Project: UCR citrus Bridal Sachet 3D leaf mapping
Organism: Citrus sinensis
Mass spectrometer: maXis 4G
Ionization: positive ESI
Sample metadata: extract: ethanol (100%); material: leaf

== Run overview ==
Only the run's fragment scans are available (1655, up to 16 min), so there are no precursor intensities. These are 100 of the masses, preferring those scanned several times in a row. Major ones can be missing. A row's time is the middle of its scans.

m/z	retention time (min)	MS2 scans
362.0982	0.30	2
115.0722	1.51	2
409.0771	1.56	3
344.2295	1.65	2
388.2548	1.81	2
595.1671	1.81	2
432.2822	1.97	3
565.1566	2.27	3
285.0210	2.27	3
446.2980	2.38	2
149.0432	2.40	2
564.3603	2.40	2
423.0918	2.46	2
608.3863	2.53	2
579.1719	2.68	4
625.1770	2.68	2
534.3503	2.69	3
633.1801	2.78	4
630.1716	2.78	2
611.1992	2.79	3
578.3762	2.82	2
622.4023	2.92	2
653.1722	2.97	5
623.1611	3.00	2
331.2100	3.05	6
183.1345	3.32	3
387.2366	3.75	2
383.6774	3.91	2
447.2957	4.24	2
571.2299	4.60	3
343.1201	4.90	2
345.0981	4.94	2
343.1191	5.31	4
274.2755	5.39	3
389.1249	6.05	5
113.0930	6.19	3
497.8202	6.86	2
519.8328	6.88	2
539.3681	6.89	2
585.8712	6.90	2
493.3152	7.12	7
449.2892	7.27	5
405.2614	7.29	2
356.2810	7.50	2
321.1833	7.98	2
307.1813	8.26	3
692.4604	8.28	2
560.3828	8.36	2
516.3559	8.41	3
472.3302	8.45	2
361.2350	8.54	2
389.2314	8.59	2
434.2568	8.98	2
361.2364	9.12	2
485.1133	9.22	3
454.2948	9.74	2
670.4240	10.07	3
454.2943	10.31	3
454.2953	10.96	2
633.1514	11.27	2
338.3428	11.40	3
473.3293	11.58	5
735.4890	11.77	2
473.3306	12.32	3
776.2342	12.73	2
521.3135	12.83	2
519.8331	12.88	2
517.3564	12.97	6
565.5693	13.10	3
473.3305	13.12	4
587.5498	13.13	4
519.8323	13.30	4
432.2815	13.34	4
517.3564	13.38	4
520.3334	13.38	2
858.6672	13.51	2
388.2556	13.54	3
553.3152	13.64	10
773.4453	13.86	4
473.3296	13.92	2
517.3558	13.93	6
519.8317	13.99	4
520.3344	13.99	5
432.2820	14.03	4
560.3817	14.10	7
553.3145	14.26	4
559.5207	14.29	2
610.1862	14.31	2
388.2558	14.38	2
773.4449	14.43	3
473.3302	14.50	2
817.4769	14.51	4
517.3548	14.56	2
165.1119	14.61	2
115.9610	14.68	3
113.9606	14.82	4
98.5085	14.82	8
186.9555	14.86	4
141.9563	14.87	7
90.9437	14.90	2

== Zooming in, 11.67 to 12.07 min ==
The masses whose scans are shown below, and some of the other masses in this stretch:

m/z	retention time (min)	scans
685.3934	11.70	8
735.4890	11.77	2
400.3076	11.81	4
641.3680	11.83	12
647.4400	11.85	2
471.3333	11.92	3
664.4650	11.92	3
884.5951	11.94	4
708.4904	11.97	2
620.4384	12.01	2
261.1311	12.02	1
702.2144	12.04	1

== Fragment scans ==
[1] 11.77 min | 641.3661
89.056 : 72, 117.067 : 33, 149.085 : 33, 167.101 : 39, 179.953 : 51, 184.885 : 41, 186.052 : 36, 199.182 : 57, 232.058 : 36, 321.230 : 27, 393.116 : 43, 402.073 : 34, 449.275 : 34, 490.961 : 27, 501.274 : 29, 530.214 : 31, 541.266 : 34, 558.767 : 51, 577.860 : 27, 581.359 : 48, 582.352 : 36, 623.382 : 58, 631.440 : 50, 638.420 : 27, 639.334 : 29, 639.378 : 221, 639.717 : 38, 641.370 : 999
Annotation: The ion is C32H58KO10+. This ion alone may not settle the call.

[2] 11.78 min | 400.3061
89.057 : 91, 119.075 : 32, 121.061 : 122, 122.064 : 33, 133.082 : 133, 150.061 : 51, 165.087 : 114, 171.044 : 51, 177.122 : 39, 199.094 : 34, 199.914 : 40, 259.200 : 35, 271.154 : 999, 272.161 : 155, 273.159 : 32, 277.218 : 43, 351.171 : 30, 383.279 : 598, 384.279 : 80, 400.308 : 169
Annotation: [M+NH4]+ of C22H38O5; best candidate, uncertain: Triton X-45(n=4), CC(C)(C)CC(C)(C)c1ccc(OCCOCCOCCOCCO)cc1. Class: Benzene and substituted derivatives. This scan alone may not settle the call.
Fragment ions:
271.154 C14H23O5+ (C8H19N lost)
383.279 C22H39O5+ (NH3 lost)
400.308 precursor
Structure candidates for C22H38O5 [M+NH4]+, most likely first:
Triton X-45(n=4), CC(C)(C)CC(C)(C)c1ccc(OCCOCCOCCOCCO)cc1: 52%
not listed: 48%

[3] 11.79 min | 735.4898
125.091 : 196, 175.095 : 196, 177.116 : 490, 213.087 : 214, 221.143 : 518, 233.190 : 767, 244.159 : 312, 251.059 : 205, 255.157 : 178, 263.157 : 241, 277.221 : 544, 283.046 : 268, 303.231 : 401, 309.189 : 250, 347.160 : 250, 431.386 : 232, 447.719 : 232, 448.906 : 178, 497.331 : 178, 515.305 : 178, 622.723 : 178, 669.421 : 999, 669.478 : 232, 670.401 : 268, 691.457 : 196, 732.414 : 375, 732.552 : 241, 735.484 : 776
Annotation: Best ion formula, uncertain: C38H71O13+. This scan alone may not settle the call.

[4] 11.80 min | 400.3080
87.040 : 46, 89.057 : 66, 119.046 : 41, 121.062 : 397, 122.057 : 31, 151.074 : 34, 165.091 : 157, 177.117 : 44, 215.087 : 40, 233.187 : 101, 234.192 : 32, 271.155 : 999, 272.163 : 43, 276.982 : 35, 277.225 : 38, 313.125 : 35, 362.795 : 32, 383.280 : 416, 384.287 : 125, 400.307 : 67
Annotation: [M+NH4]+ of C22H38O5; best candidate, uncertain: Triton X-45(n=4), CC(C)(C)CC(C)(C)c1ccc(OCCOCCOCCOCCO)cc1. Class: Benzene and substituted derivatives.
Fragment ions:
165.091 C10H13O2+
271.155 C14H23O5+ (C8H19N lost)
383.280 C22H39O5+ (NH3 lost)
400.307 precursor
Structure candidates for C22H38O5 [M+NH4]+, most likely first:
Triton X-45(n=4), CC(C)(C)CC(C)(C)c1ccc(OCCOCCOCCOCCO)cc1: 68%
not listed: 32%

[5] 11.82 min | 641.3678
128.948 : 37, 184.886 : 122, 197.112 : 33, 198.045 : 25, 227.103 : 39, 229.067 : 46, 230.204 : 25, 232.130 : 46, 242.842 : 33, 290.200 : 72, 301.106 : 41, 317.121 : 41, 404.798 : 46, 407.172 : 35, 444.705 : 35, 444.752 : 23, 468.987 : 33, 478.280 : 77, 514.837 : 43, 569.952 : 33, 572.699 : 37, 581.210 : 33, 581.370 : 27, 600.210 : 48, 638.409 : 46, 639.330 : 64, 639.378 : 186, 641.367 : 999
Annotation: The ion is C32H58KO10+. This ion alone may not settle the call.

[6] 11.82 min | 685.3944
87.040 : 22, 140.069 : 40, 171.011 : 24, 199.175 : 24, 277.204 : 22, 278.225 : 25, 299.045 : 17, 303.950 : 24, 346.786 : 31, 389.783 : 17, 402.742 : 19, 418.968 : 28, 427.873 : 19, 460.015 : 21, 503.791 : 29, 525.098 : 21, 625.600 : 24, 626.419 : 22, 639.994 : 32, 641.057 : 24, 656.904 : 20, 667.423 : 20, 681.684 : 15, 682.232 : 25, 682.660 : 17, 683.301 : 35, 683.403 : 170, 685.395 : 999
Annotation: Best ion formula, uncertain: C37H58NaO10+. This scan alone may not settle the call.

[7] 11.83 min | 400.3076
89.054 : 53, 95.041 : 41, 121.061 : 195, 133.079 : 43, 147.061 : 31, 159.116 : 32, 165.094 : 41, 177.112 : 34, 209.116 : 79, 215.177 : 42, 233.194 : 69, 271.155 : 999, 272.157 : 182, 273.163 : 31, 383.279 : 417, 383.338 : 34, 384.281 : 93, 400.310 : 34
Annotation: [M+NH4]+ of C22H38O5; best candidate, uncertain: Triton X-45(n=4), CC(C)(C)CC(C)(C)c1ccc(OCCOCCOCCOCCO)cc1. Class: Benzene and substituted derivatives. This scan alone may not settle the call.
Fragment ions:
209.116 C12H17O3+
215.177 C16H23+
271.155 C14H23O5+ (C8H19N lost)
383.279 C22H39O5+ (NH3 lost)
Structure candidates for C22H38O5 [M+NH4]+, most likely first:
Triton X-45(n=4), CC(C)(C)CC(C)(C)c1ccc(OCCOCCOCCOCCO)cc1: 65%
not listed: 35%

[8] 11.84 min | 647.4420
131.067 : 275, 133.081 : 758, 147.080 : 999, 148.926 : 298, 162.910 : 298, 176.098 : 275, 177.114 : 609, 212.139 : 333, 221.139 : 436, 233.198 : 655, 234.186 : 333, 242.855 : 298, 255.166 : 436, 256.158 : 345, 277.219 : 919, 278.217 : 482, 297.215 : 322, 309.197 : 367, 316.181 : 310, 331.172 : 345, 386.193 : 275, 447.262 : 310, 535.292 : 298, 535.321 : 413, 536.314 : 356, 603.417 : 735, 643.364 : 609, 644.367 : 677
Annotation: Best ion formula, uncertain: C34H63O11+. This scan alone may not settle the call. Some main peaks are unassigned, so the spectrum may be mixed.

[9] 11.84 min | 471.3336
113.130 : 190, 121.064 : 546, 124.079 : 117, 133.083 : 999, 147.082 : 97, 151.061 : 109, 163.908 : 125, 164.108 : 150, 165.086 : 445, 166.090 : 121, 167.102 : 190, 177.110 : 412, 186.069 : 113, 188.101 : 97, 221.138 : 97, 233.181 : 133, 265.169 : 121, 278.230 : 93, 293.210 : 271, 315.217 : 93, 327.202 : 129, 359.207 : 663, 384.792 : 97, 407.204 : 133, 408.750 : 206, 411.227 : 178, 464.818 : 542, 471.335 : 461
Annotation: Best ion formula, uncertain: C26H47O7+. This scan alone may not settle the call. Some main peaks are unassigned, so the spectrum may be mixed.

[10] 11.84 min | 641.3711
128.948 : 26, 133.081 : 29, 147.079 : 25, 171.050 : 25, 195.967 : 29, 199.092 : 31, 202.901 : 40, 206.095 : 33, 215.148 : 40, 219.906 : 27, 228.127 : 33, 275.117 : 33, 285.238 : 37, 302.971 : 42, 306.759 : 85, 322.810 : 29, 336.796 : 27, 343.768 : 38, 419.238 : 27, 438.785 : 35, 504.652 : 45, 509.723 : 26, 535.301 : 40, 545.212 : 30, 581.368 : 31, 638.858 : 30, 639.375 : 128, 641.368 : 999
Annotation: The ion is C32H58KO10+. This ion alone may not settle the call.

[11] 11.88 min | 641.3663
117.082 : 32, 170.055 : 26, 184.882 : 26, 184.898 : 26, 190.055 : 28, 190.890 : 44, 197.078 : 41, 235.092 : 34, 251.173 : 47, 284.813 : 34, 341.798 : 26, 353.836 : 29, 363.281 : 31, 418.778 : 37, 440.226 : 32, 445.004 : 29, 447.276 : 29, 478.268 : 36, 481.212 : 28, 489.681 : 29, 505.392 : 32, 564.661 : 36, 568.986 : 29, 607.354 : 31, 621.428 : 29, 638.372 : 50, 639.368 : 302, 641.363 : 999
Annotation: The ion is C32H58KO10+. This ion alone may not settle the call.

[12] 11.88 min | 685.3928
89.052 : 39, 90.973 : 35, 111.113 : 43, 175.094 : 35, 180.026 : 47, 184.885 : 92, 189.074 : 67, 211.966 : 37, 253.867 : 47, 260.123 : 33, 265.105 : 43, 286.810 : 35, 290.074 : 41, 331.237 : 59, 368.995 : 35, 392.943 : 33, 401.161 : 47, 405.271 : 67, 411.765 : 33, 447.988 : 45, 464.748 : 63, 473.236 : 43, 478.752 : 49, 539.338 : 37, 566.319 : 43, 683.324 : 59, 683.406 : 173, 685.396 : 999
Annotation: Best ion formula, uncertain: C37H58NaO10+. This scan alone may not settle the call.

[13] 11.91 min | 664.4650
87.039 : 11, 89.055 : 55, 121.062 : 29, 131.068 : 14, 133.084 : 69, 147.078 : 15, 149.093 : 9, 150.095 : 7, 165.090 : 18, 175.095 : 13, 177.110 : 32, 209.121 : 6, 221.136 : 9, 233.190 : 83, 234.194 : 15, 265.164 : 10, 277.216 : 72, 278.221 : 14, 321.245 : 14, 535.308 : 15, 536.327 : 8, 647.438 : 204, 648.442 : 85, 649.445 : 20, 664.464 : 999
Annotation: [M+NH4]+ of C34H62O11; best candidate, uncertain: Oxtoxynol-10, CC(C)(C)CC(C)(C)c1ccc(OCCOCCOCCOCCOCCOCCOCCOCCOCCOCCO)cc1. Class: Benzene and substituted derivatives.
Fragment ions:
131.068 C6H11O3+
165.090 C10H13O2+
175.095 C8H15O4+
221.136 C10H21O5+
265.164 C12H25O6+
277.216 C18H29O2+
535.308 C26H47O11+ (C8H19N lost)
647.438 C34H63O11+ (NH3 lost)
664.464 precursor
Structure candidates for C34H62O11 [M+NH4]+, most likely first:
Oxtoxynol-10, CC(C)(C)CC(C)(C)c1ccc(OCCOCCOCCOCCOCCOCCOCCOCCOCCOCCO)cc1: 61%
CCCCCCCCc1ccc(OCCOCCOCCOCCOCCOCCOCCOCCOCCOCCO)cc1: 10%
CCCCCC(C)(C)c1ccc(OCCOCCOCCOCCOCCOCCOCCOCCOCCOCCO)cc1: 4%
not listed: 25%

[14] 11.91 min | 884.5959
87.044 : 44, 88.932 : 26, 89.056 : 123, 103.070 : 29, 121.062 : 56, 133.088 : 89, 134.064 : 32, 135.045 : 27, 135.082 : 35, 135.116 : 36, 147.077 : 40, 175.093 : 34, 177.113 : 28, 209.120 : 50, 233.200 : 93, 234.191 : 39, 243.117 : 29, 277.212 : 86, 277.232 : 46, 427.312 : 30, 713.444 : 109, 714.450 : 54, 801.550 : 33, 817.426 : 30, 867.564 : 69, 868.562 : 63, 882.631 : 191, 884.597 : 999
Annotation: Losses from the precursor: NH3 to 867.564. Low-mass fragments fit 87.044 C4H7O2+.

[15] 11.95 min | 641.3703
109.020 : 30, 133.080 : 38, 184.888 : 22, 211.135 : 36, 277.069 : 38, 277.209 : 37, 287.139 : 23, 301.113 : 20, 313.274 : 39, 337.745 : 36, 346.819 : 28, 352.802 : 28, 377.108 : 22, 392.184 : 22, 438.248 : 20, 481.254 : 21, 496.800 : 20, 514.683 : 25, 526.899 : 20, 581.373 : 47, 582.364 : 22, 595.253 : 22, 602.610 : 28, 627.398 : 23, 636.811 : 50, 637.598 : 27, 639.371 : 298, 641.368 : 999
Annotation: The ion is C32H58KO10+. This ion alone may not settle the call.

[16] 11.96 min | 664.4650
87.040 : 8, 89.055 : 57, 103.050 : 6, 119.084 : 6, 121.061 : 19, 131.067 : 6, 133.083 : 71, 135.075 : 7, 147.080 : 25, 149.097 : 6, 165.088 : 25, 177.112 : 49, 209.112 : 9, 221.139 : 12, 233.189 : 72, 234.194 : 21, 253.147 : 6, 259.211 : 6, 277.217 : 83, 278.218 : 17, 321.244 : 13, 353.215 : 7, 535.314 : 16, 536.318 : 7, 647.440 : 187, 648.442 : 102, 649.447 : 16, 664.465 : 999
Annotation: [M+NH4]+ of C34H62O11; best candidate, uncertain: Oxtoxynol-10, CC(C)(C)CC(C)(C)c1ccc(OCCOCCOCCOCCOCCOCCOCCOCCOCCOCCO)cc1. Class: Benzene and substituted derivatives.
Fragment ions:
147.080 C10H11O+
221.139 C10H21O5+
277.217 C18H29O2+
535.314 C26H47O11+ (C8H19N lost)
647.440 C34H63O11+ (NH3 lost)
664.465 precursor
Structure candidates for C34H62O11 [M+NH4]+, most likely first:
Oxtoxynol-10, CC(C)(C)CC(C)(C)c1ccc(OCCOCCOCCOCCOCCOCCOCCOCCOCCOCCO)cc1: 60%
CCCCCCCCc1ccc(OCCOCCOCCOCCOCCOCCOCCOCCOCCOCCO)cc1: 10%
CCCCCC(C)(C)c1ccc(OCCOCCOCCOCCOCCOCCOCCOCCOCCOCCO)cc1: 4%
not listed: 26%

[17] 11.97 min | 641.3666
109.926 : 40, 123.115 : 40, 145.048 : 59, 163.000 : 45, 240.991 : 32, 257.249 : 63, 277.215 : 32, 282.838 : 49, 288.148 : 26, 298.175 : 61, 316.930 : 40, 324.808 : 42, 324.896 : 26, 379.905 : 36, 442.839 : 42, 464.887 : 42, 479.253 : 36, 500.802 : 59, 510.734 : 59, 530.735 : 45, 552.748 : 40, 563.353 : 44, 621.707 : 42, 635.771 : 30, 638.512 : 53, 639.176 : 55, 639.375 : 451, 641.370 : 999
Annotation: The ion is C32H58KO10+. This ion alone may not settle the call.

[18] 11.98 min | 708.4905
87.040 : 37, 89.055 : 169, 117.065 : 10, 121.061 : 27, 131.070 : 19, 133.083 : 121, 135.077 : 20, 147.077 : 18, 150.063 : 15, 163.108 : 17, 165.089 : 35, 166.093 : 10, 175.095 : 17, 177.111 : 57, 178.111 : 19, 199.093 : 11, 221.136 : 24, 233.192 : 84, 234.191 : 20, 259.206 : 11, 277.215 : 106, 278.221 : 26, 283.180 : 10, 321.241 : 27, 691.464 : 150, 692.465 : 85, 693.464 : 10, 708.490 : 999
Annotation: The ion is C36H70NO12+. This scan alone may not settle the call.

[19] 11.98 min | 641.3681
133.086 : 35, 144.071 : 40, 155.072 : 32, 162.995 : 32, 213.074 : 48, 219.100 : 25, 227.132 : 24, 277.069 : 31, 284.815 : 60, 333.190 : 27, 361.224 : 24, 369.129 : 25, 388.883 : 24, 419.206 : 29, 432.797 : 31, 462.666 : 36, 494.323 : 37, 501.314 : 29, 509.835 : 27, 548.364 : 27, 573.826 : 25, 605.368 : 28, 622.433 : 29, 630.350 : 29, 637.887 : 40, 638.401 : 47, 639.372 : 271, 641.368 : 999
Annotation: The ion is C32H58KO10+. This ion alone may not settle the call.

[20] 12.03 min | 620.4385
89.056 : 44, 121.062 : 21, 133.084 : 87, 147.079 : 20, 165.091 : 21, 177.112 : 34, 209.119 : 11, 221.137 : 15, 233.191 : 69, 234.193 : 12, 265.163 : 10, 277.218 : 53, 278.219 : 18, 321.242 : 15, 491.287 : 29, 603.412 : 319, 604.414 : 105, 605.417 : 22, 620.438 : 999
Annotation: [M+NH4]+ of C32H58O10; best candidate, uncertain: Igepal CA, CC(C)(C)CC(C)(C)c1ccc(OCCOCCOCCOCCOCCOCCOCCOCCOCCO)cc1. Class: Benzene and substituted derivatives.
Fragment ions:
147.079 C10H11O+
165.091 C10H13O2+
221.137 C10H21O5+
321.242 C20H33O3+
491.287 C24H43O10+ (C8H19N lost)
603.412 C32H59O10+ (NH3 lost)
620.438 precursor
Structure candidates for C32H58O10 [M+NH4]+, most likely first:
Igepal CA, CC(C)(C)CC(C)(C)c1ccc(OCCOCCOCCOCCOCCOCCOCCOCCOCCO)cc1: 60%
CCCCCCCCc1ccc(OCCOCCOCCOCCOCCOCCOCCOCCOCCO)cc1: 13%
not listed: 27%

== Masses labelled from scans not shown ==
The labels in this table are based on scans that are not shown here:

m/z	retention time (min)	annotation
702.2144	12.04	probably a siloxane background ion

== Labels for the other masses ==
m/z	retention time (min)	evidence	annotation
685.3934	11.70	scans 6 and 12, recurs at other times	tentatively C37H58NaO10+ (perhaps background, or a peak's tail)
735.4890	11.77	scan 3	tentatively C38H71O13+
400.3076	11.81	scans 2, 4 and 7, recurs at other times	tentatively Triton X-45(n=4), C22H38O5 [M+NH4]+, usually a lab contaminant (perhaps background, or a peak's tail)
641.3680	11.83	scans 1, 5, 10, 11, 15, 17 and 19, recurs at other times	probably C32H58KO10+ (perhaps background, or a peak's tail)
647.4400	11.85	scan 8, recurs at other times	tentatively C34H63O11+ (the spectrum may be mixed) (perhaps background, or a peak's tail)
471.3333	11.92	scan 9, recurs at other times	tentatively C26H47O7+ (the spectrum may be mixed) (perhaps background, or a peak's tail)
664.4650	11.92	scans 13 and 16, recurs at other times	tentatively Oxtoxynol-10, C34H62O11 [M+NH4]+, usually a lab contaminant (perhaps background, or a peak's tail)
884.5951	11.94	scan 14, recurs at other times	no label (perhaps background, or a peak's tail)
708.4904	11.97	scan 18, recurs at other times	probably C36H70NO12+ (perhaps background, or a peak's tail)
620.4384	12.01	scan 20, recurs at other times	tentatively Igepal CA, C32H58O10 [M+NH4]+, usually a lab contaminant (perhaps background, or a peak's tail)
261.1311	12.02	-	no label